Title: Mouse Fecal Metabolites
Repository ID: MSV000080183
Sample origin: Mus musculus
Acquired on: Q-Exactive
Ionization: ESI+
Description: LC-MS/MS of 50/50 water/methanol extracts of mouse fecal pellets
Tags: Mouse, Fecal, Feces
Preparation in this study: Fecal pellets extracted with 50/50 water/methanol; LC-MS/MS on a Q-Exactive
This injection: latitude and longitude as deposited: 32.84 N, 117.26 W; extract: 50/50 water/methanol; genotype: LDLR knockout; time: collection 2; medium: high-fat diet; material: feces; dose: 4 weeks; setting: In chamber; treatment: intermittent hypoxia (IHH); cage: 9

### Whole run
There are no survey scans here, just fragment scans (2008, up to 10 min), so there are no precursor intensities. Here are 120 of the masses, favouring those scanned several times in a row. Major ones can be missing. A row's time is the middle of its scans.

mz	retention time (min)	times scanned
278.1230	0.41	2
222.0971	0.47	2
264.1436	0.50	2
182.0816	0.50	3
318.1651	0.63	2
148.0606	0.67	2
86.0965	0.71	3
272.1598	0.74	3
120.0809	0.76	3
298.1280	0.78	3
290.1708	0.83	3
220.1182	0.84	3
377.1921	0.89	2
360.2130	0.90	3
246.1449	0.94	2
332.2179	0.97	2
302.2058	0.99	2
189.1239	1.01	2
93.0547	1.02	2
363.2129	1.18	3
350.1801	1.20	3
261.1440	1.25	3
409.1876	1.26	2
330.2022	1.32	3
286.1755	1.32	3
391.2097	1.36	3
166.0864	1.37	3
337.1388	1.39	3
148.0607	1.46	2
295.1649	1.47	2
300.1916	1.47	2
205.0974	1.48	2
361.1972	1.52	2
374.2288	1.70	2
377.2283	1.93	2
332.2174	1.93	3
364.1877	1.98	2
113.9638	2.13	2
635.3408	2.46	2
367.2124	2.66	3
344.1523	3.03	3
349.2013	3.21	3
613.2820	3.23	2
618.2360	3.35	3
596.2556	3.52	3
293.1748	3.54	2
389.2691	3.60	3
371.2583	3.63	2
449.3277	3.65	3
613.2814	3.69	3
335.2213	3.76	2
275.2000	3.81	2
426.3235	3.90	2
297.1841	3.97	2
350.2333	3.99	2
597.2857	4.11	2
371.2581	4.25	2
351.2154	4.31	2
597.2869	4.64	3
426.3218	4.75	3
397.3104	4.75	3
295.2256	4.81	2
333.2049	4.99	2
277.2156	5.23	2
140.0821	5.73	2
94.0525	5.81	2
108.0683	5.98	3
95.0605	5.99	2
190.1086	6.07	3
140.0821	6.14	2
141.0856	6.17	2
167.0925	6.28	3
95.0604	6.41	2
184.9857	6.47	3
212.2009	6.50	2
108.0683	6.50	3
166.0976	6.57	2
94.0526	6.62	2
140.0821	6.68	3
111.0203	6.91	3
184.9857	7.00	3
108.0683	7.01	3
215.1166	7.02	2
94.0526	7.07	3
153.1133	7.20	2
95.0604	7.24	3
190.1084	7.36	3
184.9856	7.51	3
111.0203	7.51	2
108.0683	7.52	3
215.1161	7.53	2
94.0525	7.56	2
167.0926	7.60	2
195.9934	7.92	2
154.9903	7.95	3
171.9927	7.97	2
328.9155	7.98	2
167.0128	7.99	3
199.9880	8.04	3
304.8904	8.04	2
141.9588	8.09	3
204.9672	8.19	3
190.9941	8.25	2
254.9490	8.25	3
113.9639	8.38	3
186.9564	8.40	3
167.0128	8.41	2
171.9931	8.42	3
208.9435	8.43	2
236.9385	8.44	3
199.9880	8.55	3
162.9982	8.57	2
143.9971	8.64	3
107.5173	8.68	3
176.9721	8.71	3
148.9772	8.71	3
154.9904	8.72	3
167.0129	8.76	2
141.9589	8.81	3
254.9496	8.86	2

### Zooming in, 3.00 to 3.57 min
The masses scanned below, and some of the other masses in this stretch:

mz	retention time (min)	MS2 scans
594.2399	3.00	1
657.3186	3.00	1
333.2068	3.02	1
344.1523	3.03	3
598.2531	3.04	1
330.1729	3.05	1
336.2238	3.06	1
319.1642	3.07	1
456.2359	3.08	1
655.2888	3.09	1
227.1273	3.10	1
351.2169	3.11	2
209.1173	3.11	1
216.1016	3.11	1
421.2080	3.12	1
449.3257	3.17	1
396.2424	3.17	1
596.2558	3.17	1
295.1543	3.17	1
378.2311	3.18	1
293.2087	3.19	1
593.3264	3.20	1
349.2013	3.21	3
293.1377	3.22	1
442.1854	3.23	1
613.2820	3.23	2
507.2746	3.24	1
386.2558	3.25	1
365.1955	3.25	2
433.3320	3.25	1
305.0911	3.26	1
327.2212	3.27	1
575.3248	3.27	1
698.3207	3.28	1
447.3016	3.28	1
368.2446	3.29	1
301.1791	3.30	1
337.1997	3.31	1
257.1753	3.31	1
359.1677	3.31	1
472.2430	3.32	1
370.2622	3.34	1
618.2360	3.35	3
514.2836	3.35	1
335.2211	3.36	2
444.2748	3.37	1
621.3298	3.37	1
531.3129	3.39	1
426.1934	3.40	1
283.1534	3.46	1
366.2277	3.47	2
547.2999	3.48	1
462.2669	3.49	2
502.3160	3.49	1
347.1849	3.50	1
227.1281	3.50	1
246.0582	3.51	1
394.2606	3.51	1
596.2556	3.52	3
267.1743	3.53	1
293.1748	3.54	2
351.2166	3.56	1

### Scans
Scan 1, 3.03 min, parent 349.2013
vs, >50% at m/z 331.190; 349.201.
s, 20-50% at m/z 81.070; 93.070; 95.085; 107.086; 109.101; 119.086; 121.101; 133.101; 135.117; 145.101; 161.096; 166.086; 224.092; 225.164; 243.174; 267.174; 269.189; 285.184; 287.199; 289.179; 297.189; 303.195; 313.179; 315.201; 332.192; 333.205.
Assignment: Ion C20H29O5+, likely [M+H]+ of C20H28O5; structure open.
Peaks: 81.070 = C6H9+; 93.070 = C7H9+; 95.085 = C7H11+; 107.086 = C8H11+; 109.101 = C8H13+; 119.086 = C9H11+; 121.101 = C9H13+; 133.101 = C10H13+; 135.117 = C10H15+; 145.101 = C11H13+; 161.096 = C11H13O+; 225.164 = C17H21+; 243.174 = C17H23O+; 267.174 = C19H23O+; 269.189 = C19H25O+ loss of CH4O4; 285.184 = C19H25O2+ loss of CH2O2 + H2O; 287.199 = C19H27O2+ loss of CH2O3; 289.179 = C18H25O3+ loss of C2H4O2; 303.195 = C19H27O3+ loss of CH2O2; 313.179 = C20H25O3+ loss of 2 H2O; 331.190 = C20H27O4+ loss of H2O; 349.201 = precursor

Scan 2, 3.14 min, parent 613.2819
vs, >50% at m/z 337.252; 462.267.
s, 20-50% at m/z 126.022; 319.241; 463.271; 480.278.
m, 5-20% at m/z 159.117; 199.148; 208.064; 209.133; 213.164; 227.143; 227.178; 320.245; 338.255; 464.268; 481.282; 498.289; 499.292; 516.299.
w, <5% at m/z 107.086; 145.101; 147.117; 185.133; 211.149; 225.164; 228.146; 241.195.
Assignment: [M+NH4]+ of C26H45NO10S2; a weak lead is 3-Sulfocholyltaurine, CC(CCC(=O)NCCS(=O)(=O)O)C1CCC2C3C(O)CC4CC(OS(=O)(=O)O)CCC4(C)C3CC(O)C12C or something close to it.
Possible structures for C26H45NO10S2 [M+NH4]+ (probability): 3-Sulfocholyltaurine, CC(CCC(=O)NCCS(=O)(=O)O)C1CCC2C3C(O)CC4CC(OS(=O)(=O)O)CCC4(C)C3CC(O)C12C, p=0.28; CC(CCC(=O)NCCS(=O)(=O)O)C1CCC2C3C(OS(=O)(=O)O)CC4CC(O)CCC4(C)C3CC(O)C12C, p=0.14; CC(CCC(=O)NCCS(=O)(=O)O)C1CCC2C3C(O)CC4CC(O)CCC4(C)C3CC(OS(=O)(=O)O)C12C (in silico), p=0.03; other, p=0.55
Peaks: 126.022 = C2H8NO3S+; 159.117 = C12H15+; 199.148 = C15H19+; 208.064 = C7H14NO4S+; 213.164 = C16H21+; 227.143 = C16H19O+; 227.178 = C17H23+; 241.195 = C18H25+; 462.267 = C22H40NO9+; 464.268 = C22H42NO7S+; 498.289 = C23H48NO6S2+; 516.299 = C26H46NO7S+ loss of H3NO3S

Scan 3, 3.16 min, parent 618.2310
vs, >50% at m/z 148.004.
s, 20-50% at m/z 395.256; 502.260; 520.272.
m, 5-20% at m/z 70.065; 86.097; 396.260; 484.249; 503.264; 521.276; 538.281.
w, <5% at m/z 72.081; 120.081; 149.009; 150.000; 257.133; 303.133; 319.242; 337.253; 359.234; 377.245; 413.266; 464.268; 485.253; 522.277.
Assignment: Tentative composition C26H43NNaO10S2+. What was isolated is the M+2 isotope of that ion.

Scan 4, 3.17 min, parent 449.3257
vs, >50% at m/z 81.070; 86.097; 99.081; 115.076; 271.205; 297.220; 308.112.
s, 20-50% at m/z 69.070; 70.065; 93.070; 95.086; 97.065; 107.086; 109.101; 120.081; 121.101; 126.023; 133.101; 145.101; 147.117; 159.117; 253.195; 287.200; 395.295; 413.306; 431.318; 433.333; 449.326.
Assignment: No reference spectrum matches. No confident formula. Precursor loses H2O to 431.318, 2 H2O to 413.306, 3 H2O to 395.295. Small ions: 159.117 C12H15+, 147.117 C11H15+, 145.101 C11H13+, 133.101 C10H13+, 121.101 C9H13+, 120.081 C8H10N+, 109.101 C8H13+, 107.086 C8H11+, 95.086 C7H11+, 93.070 C7H9+, 86.097 C5H12N+, 81.070 C6H9+, 70.065 C4H8N+, 69.070 C5H9+. Commonly read as 120.081 (phenylalanine immonium), 86.097 (leucine or isoleucine immonium), 70.065 (proline immonium), though other structures fit.

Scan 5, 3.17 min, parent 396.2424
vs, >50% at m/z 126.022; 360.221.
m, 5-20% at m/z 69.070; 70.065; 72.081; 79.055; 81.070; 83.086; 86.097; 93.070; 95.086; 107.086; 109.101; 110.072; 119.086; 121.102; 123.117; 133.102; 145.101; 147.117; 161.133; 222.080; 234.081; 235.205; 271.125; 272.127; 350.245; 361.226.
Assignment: Ion C18H38NO6S+, likely [M+H]+ of C18H37NO6S; structure open. Likely class: Fatty Acyls.
Possible structures for C18H37NO6S [M+H]+ (probability): O=C(CCCCCCCCC(O)CCCCCCO)NCCS(=O)(=O)O (in silico), p=0.13; CCCCCCCCCC(O)(CO)CCC(C)C(=O)NCCS(=O)(=O)O (in silico), p=0.03; other, p=0.84
Peaks: 69.070 = C5H9+; 70.065 = C4H8N+; 72.081 = C4H10N+; 79.055 = C6H7+; 81.070 = C6H9+; 83.086 = C6H11+; 86.097 = C5H12N+; 93.070 = C7H9+; 95.086 = C7H11+; 107.086 = C8H11+; 109.101 = C8H13+; 119.086 = C9H11+; 121.102 = C9H13+; 123.117 = C9H15+; 126.022 = C2H8NO3S+; 133.102 = C10H13+; 145.101 = C11H13+; 147.117 = C11H15+; 161.133 = C12H17+; 222.080 = C8H16NO4S+; 235.205 = C16H27O+; 360.221 = C18H34NO4S+ loss of 2 H2O

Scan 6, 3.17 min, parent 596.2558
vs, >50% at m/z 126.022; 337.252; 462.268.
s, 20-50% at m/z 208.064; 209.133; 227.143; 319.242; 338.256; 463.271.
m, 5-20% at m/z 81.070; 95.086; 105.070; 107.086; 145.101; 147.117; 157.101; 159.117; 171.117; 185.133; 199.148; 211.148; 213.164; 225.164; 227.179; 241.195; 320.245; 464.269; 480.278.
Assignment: Appears at about the same time as scan 2, and together they fit one molecule, C26H45NO10S2, as [M+NH4]+ there and [M+H]+ here. [M+H]+ of C26H45NO10S2; a weak lead is 3-Sulfocholyltaurine, CC(CCC(=O)NCCS(=O)(=O)O)C1CCC2C3C(O)CC4CC(OS(=O)(=O)O)CCC4(C)C3CC(O)C12C or something close to it. Likely class: Steroids and steroid derivatives.
Possible structures for C26H45NO10S2 [M+H]+ (probability): 3-Sulfocholyltaurine, CC(CCC(=O)NCCS(=O)(=O)O)C1CCC2C3C(O)CC4CC(OS(=O)(=O)O)CCC4(C)C3CC(O)C12C, p=0.40; CC(CCC(=O)NCCS(=O)(=O)O)C1CCC2C3C(OS(=O)(=O)O)CC4CC(O)CCC4(C)C3CC(O)C12C, p=0.13; CC(CCC(=O)NCCS(=O)(=O)O)C1CCC2C3C(OS(=O)(=O)O)C(O)C4CC(O)CCC4(C)C3CCC12C, p=0.06; other, p=0.41
Peaks: 81.070 = C6H9+; 95.086 = C7H11+; 105.070 = C8H9+; 107.086 = C8H11+; 126.022 = C2H8NO3S+; 145.101 = C11H13+; 147.117 = C11H15+; 157.101 = C12H13+; 159.117 = C12H15+; 171.117 = C13H15+; 185.133 = C14H17+; 199.148 = C15H19+; 208.064 = C7H14NO4S+; 209.133 = C16H17+; 211.148 = C16H19+; 213.164 = C16H21+; 225.164 = C17H21+; 227.143 = C16H19O+; 227.179 = C17H23+; 241.195 = C18H25+; 319.242 = C24H31+; 337.252 = C24H33O+; 464.269 = C22H42NO7S+

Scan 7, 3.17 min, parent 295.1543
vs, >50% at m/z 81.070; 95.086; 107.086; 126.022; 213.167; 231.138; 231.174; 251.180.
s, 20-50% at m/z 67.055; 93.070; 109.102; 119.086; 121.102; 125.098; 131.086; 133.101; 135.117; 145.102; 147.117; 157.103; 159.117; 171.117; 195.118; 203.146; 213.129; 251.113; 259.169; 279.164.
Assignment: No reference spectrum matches. No confident formula. Precursor loses CH2O2 + H2O to 231.138, C6H10O5 to 133.101. Small ions: 171.117 C13H15+, 159.117 C12H15+, 147.117 C11H15+, 145.102 C11H13+, 135.117 C10H15+, 133.101 C10H13+, 131.086 C10H11+, 121.102 C9H13+, 119.086 C9H11+, 109.102 C8H13+, 107.086 C8H11+, 95.086 C7H11+, 93.070 C7H9+, 81.070 C6H9+, 67.055 C5H7+.

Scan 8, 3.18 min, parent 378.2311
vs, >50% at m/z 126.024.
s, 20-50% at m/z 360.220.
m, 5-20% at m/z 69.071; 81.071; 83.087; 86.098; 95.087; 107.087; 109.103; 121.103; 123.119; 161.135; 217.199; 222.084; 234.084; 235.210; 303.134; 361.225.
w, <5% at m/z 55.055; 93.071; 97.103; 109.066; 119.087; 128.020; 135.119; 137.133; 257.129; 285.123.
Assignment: Appears at about the same time as scan 5, and the two masses fit one molecule, C18H37NO6S, as [M+H]+ there and [M+H-H2O]+ here. Going by this scan only: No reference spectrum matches. No confident formula. Precursor loses H2O to 360.220. Small ions: 86.098 C5H12N+, 83.087 C6H11+, 81.071 C6H9+, 69.071 C5H9+.

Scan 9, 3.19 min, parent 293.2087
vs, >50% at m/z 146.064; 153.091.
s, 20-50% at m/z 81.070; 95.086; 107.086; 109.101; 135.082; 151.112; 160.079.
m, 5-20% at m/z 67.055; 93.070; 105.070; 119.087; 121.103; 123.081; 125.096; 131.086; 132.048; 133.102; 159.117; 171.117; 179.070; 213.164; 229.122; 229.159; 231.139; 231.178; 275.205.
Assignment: Tentative composition C18H29O3+. This scan alone may not settle the call.
Peaks: 67.055 = C5H7+; 81.070 = C6H9+; 93.070 = C7H9+; 95.086 = C7H11+; 105.070 = C8H9+; 107.086 = C8H11+; 109.101 = C8H13+; 123.081 = C8H11O+; 125.096 = C8H13O+; 131.086 = C10H11+; 133.102 = C10H13+; 151.112 = C10H15O+; 153.091 = C9H13O2+; 159.117 = C12H15+; 179.070 = C10H11O3+; 213.164 = C16H21+; 229.159 = C16H21O+; 231.139 = C15H19O2+

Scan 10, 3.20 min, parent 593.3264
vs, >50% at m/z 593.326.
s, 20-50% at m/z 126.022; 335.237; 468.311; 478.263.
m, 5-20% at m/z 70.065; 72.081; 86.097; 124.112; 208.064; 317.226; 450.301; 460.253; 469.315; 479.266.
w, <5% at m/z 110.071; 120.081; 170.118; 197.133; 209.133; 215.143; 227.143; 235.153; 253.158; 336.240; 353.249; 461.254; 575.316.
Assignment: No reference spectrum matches. Candidate ion formulas, none certain: C31H49N2O7S+, score 0.22. Precursor loses H2O to 575.316. Small ions: 124.112 C8H14N+, 120.081 C8H10N+, 86.097 C5H12N+, 72.081 C4H10N+, 70.065 C4H8N+. Commonly read as 86.097 (leucine or isoleucine immonium), 70.065 (proline immonium), though other structures fit.

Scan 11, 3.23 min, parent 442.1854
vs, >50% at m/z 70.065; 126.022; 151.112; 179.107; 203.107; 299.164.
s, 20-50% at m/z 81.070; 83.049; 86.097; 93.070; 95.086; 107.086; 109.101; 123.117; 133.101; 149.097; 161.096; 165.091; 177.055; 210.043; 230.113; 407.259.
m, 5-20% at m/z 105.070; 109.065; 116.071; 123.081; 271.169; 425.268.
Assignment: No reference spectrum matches. No confident formula. Small ions: 133.101 C10H13+, 123.117 C9H15+, 116.071 C5H10NO2+, 109.101 C8H13+, 107.086 C8H11+, 105.070 C8H9+, 95.086 C7H11+, 93.070 C7H9+, 86.097 C5H12N+, 81.070 C6H9+, 70.065 C4H8N+. Commonly read as 86.097 (leucine or isoleucine immonium), 70.065 (proline immonium), though other structures fit.

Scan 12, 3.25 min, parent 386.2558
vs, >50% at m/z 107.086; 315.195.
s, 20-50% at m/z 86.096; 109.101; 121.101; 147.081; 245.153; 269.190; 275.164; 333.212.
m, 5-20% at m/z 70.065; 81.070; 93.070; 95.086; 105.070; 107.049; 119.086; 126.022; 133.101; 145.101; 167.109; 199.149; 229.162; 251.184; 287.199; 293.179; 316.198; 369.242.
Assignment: Ion formula C20H36NO6+; adduct and structure open.
Peaks: 81.070 = C6H9+; 93.070 = C7H9+; 95.086 = C7H11+; 105.070 = C8H9+; 107.049 = C7H7O+; 107.086 = C8H11+; 109.101 = C8H13+; 119.086 = C9H11+; 121.101 = C9H13+; 133.101 = C10H13+; 145.101 = C11H13+; 147.081 = C10H11O+; 199.149 = C15H19+; 251.184 = C12H27O5+; 269.190 = C19H25O+; 275.164 = C17H23O3+; 287.199 = C19H27O2+; 315.195 = C20H27O3+

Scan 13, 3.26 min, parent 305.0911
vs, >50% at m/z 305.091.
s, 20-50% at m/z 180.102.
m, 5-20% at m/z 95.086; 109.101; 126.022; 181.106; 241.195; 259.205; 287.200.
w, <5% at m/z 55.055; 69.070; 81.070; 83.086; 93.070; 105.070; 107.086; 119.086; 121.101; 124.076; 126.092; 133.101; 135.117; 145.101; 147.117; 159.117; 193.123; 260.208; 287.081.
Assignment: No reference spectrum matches. No confident formula. Small ions: 121.101 C9H13+, 119.086 C9H11+, 109.101 C8H13+, 107.086 C8H11+, 105.070 C8H9+, 95.086 C7H11+, 93.070 C7H9+, 83.086 C6H11+, 81.070 C6H9+, 55.055 C4H7+.

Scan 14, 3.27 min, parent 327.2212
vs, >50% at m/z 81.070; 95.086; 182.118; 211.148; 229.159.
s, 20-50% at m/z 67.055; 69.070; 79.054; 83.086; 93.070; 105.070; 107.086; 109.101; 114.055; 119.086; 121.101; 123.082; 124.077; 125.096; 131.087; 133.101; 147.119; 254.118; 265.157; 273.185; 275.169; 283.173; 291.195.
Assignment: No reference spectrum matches. No confident formula. Small ions: 133.101 C10H13+, 121.101 C9H13+, 119.086 C9H11+, 114.055 C5H8NO2+, 109.101 C8H13+, 107.086 C8H11+, 105.070 C8H9+, 95.086 C7H11+, 93.070 C7H9+, 83.086 C6H11+, 81.070 C6H9+, 79.054 C6H7+, 69.070 C5H9+, 67.055 C5H7+.

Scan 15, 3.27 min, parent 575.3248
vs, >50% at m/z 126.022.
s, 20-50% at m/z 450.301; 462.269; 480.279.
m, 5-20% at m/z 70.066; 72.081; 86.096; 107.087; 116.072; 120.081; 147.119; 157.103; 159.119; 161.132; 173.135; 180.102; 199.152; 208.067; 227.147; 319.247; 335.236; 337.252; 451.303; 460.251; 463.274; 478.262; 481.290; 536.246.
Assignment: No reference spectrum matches. No confident formula. Small ions: 161.132 C12H17+, 120.081 C8H10N+, 116.072 C5H10NO2+, 107.087 C8H11+, 86.096 C5H12N+, 72.081 C4H10N+, 70.066 C4H8N+. Commonly read as 86.096 (leucine or isoleucine immonium), though other structures fit.

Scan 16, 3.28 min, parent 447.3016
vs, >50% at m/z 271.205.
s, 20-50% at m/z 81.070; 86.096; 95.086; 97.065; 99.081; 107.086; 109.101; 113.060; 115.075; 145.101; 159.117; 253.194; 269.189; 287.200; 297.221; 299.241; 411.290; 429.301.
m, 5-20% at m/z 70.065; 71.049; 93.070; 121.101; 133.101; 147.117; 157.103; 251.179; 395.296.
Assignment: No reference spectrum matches. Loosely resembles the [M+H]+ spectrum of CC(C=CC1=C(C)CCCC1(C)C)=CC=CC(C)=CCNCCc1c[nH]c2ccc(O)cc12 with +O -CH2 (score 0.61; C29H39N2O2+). Candidate ion formulas, none certain: C29H39N2O2+, score 0.09. Small ions: 159.117 C12H15+, 147.117 C11H15+, 145.101 C11H13+, 133.101 C10H13+, 121.101 C9H13+, 109.101 C8H13+, 107.086 C8H11+, 95.086 C7H11+, 93.070 C7H9+, 86.096 C5H12N+, 81.070 C6H9+, 70.065 C4H8N+. Commonly read as 86.096 (leucine or isoleucine immonium), 70.065 (proline immonium), though other structures fit.

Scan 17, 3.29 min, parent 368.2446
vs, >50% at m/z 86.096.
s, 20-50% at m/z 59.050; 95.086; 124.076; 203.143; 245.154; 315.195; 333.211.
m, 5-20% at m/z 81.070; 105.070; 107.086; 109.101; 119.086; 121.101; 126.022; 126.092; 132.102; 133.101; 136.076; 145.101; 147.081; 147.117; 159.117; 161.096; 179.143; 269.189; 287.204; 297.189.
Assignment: Ion formula C20H34NO5+; adduct and structure open.
Peaks: 59.050 = C3H7O+; 81.070 = C6H9+; 95.086 = C7H11+; 105.070 = C8H9+; 107.086 = C8H11+; 109.101 = C8H13+; 119.086 = C9H11+; 121.101 = C9H13+; 133.101 = C10H13+; 145.101 = C11H13+; 147.081 = C10H11O+; 147.117 = C11H15+; 159.117 = C12H15+; 161.096 = C11H13O+; 179.143 = C12H19O+; 203.143 = C14H19O+; 269.189 = C19H25O+; 315.195 = C20H27O3+ loss of 2 H2O + NH3

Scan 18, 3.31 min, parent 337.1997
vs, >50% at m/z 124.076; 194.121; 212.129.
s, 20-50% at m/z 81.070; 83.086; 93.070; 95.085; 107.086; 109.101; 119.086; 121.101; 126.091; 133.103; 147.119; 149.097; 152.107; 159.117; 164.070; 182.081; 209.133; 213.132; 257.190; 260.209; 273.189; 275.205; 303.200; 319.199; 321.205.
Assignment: Ion formula C19H29O5+; adduct and structure open. This scan alone may not settle the call. Much of the strong signal is not assigned to this ion.

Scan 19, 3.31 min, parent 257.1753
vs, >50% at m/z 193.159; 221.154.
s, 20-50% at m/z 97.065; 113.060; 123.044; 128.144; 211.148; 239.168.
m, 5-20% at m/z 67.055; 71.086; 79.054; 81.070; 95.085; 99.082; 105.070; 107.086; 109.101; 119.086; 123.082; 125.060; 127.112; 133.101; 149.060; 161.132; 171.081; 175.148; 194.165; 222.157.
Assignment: Ion C14H25O4+, likely [M+H]+ of C14H24O4; structure open.
Peaks: 67.055 = C5H7+; 71.086 = C5H11+; 79.054 = C6H7+; 81.070 = C6H9+; 95.085 = C7H11+; 97.065 = C6H9O+; 99.082 = C6H11O+; 105.070 = C8H9+; 107.086 = C8H11+; 109.101 = C8H13+; 113.060 = C6H9O2+; 119.086 = C9H11+; 123.044 = C7H7O2+; 125.060 = C7H9O2+; 127.112 = C8H15O+; 133.101 = C10H13+; 161.132 = C12H17+; 175.148 = C13H19+; 193.159 = C13H21O+ loss of CH2O2 + H2O; 221.154 = C14H21O2+ loss of 2 H2O

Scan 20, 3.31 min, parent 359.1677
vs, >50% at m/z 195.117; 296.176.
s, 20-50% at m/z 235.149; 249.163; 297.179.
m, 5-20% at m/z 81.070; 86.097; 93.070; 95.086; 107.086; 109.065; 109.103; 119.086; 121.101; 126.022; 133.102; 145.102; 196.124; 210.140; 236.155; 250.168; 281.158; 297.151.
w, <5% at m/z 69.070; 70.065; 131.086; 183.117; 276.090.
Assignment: Tentative composition C21H27O3S+.
Peaks: 69.070 = C5H9+; 81.070 = C6H9+; 93.070 = C7H9+; 95.086 = C7H11+; 107.086 = C8H11+; 109.065 = C7H9O+; 119.086 = C9H11+; 121.101 = C9H13+; 131.086 = C10H11+; 133.102 = C10H13+; 145.102 = C11H13+; 183.117 = C14H15+; 195.117 = C15H15+; 196.124 = C15H16+•; 235.149 = C18H19+; 249.163 = C19H21+; 296.176 = C20H24O2+•

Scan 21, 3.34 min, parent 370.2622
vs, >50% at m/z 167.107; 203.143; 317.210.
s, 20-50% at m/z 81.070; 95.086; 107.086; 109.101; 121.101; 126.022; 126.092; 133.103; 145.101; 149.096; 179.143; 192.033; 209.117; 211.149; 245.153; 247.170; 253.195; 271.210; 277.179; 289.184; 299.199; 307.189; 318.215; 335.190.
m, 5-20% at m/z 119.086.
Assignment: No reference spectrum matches. No confident formula. Small ions: 145.101 C11H13+, 121.101 C9H13+, 119.086 C9H11+, 109.101 C8H13+, 107.086 C8H11+, 95.086 C7H11+, 81.070 C6H9+.

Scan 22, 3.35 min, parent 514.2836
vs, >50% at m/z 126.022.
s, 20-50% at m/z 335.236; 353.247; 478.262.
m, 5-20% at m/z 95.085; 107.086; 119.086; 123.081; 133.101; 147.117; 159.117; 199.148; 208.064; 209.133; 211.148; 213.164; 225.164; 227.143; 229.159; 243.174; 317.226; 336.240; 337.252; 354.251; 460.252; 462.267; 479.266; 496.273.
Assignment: [M+H]+ of C26H43NO7S; best candidate, uncertain: 7-oxo-taurodeoxycholate, CC(CCC(=O)NCCS(=O)(=O)O)C1CCC2C3C(=O)CC4CC(O)CCC4(C)C3CC(O)C12C.
Possible structures for C26H43NO7S [M+H]+ (probability): 7-oxo-taurodeoxycholate, CC(CCC(=O)NCCS(=O)(=O)O)C1CCC2C3C(=O)CC4CC(O)CCC4(C)C3CC(O)C12C, p=0.51; other, p=0.49
Peaks: 95.085 = C7H11+; 107.086 = C8H11+; 119.086 = C9H11+; 123.081 = C8H11O+; 126.022 = C2H8NO3S+; 133.101 = C10H13+; 147.117 = C11H15+; 159.117 = C12H15+; 199.148 = C15H19+; 208.064 = C7H14NO4S+; 209.133 = C16H17+; 211.148 = C16H19+; 213.164 = C16H21+; 225.164 = C17H21+; 227.143 = C16H19O+; 229.159 = C16H21O+; 243.174 = C17H23O+; 317.226 = C24H29+; 335.236 = C24H31O+; 337.252 = C24H33O+; 353.247 = C24H33O2+; 460.252 = C26H38NO4S+ loss of 3 H2O; 478.262 = C26H40NO5S+ loss of 2 H2O; 496.273 = C26H42NO6S+ loss of H2O

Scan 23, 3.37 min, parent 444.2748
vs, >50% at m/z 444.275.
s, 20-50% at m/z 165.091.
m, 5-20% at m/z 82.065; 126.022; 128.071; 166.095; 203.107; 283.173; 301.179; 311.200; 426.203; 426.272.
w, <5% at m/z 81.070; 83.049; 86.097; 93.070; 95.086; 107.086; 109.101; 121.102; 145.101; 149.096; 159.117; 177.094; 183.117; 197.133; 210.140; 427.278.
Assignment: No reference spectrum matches. No confident formula. Small ions: 159.117 C12H15+, 145.101 C11H13+, 121.102 C9H13+, 109.101 C8H13+, 107.086 C8H11+, 95.086 C7H11+, 93.070 C7H9+, 86.097 C5H12N+, 82.065 C5H8N+, 81.070 C6H9+.

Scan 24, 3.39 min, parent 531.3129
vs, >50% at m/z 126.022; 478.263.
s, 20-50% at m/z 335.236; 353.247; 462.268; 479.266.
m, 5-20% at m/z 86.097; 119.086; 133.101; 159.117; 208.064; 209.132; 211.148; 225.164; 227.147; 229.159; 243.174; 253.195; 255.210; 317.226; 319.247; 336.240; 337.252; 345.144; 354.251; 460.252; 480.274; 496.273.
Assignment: Appears at about the same time as scan 22, and together they fit one molecule, C26H43NO7S, as [M+H]+ there and [M+NH4]+ here. So this ion is probably C26H47N2O7S+.
Possible structures for C26H43NO7S [M+NH4]+ (probability): CC(CCC(=O)NCCS(=O)(=O)O)C1CCC2C3C(=O)C(O)C4CC(O)CCC4(C)C3CCC12C (in silico), p=0.14; other, p=0.86
Peaks: 86.097 = C5H12N+; 119.086 = C9H11+; 126.022 = C2H8NO3S+; 133.101 = C10H13+; 159.117 = C12H15+; 208.064 = C7H14NO4S+; 211.148 = C16H19+; 225.164 = C17H21+; 227.147 = C13H23OS+; 229.159 = C16H21O+; 243.174 = C17H23O+; 253.195 = C19H25+; 255.210 = C19H27+; 460.252 = C26H38NO4S+; 478.263 = C26H40NO5S+ loss of 2 H2O + NH3; 496.273 = C26H42NO6S+ loss of H2O + NH3

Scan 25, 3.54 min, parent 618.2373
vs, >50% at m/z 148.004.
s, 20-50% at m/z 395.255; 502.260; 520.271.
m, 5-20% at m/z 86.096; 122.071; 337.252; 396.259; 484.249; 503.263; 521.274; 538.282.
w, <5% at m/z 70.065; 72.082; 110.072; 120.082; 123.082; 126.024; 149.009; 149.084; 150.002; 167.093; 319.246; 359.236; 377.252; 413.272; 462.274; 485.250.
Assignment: [M+Na]+ of C26H45NO10S2; a weak lead is 3-Sulfocholyltaurine, CC(CCC(=O)NCCS(=O)(=O)O)C1CCC2C3C(O)CC4CC(OS(=O)(=O)O)CCC4(C)C3CC(O)C12C or something close to it.
Possible structures for C26H45NO10S2 [M+Na]+ (probability): 3-Sulfocholyltaurine, CC(CCC(=O)NCCS(=O)(=O)O)C1CCC2C3C(O)CC4CC(OS(=O)(=O)O)CCC4(C)C3CC(O)C12C, p=0.14; CC(CCC(=O)NCCS(=O)(=O)O)C1CCC2C3C(OS(=O)(=O)O)CC4CC(O)CCC4(C)C3CC(O)C12C, p=0.09; CC(CCC(=O)NCCS(=O)(=O)O)C1CCC2C3C(OS(=O)(=O)O)C(O)C4CC(O)CCC4(C)C3CCC12C, p=0.07; other, p=0.70
Peaks: 86.096 = C5H12N+; 520.271 = C26H43NNaO6S+ loss of H2O4S; 538.282 = C26H45NNaO7S+ loss of SO3

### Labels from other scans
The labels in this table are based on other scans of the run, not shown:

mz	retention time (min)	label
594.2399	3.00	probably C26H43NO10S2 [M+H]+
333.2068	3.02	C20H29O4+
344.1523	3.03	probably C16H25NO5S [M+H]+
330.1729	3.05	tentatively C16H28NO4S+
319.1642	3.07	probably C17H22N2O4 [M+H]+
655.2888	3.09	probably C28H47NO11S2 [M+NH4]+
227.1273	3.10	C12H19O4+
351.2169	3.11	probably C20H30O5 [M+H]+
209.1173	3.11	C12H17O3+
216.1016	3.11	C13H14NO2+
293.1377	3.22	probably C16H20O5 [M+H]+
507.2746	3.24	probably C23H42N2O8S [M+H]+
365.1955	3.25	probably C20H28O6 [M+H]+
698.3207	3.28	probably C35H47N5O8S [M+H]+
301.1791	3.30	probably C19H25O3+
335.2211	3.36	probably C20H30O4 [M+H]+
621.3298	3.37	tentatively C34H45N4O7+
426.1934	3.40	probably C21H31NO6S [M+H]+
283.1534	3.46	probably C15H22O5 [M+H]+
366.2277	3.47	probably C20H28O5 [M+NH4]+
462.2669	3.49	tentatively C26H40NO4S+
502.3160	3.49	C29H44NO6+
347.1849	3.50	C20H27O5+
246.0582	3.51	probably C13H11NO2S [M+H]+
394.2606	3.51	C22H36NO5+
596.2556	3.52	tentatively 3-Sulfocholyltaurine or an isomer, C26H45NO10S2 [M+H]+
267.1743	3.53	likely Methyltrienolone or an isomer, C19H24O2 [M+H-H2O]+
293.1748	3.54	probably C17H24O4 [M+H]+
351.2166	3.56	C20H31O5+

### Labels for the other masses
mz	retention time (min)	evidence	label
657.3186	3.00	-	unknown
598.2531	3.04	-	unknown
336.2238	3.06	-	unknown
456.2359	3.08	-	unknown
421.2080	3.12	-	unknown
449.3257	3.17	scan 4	unknown
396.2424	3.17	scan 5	probably C18H37NO6S [M+H]+
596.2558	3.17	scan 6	tentatively 3-Sulfocholyltaurine or an isomer, C26H45NO10S2 [M+H]+
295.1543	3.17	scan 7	unknown
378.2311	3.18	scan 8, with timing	probably [M+H-H2O]+ of the molecule that gives 396.2424 (C18H37NO6S)
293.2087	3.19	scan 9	tentatively C18H29O3+
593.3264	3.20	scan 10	unknown
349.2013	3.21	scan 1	probably C20H28O5 [M+H]+
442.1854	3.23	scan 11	unknown
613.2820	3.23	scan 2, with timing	probably [M+NH4]+ of the molecule that gives 596.2558 (tentatively 3-Sulfocholyltaurine or an isomer)
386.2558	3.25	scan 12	C20H36NO6+
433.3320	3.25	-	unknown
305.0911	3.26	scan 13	unknown
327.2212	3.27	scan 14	unknown
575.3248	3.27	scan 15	unknown
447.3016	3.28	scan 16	unknown
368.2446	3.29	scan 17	C20H34NO5+
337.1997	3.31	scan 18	probably C19H29O5+ (the spectrum may be mixed)
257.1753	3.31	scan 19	probably C14H24O4 [M+H]+
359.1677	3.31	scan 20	tentatively C21H27O3S+
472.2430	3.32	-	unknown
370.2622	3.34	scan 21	unknown
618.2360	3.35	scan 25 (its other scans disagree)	tentatively 3-Sulfocholyltaurine or an isomer, C26H45NO10S2 [M+Na]+
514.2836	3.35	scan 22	tentatively 7-oxo-taurodeoxycholate, C26H43NO7S [M+H]+
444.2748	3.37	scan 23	unknown
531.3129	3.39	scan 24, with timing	probably [M+NH4]+ of the molecule that gives 514.2836 (tentatively 7-oxo-taurodeoxycholate)
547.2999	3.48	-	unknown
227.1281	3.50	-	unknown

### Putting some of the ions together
- At 3.17 min, 2 masses probably come from one molecule, C18H37NO6S: 396.2424 [M+H]+ and 378.2311 [M+H-H2O]+.
- At 3.17 min, 2 masses probably come from one molecule, tentatively 3-Sulfocholyltaurine or an isomer (C26H45NO10S2): 596.2558 [M+H]+ and 613.2820 [M+NH4]+.
- At 3.35 min, 2 masses probably come from one molecule, tentatively 7-oxo-taurodeoxycholate (C26H43NO7S): 514.2836 [M+H]+ and 531.3129 [M+NH4]+.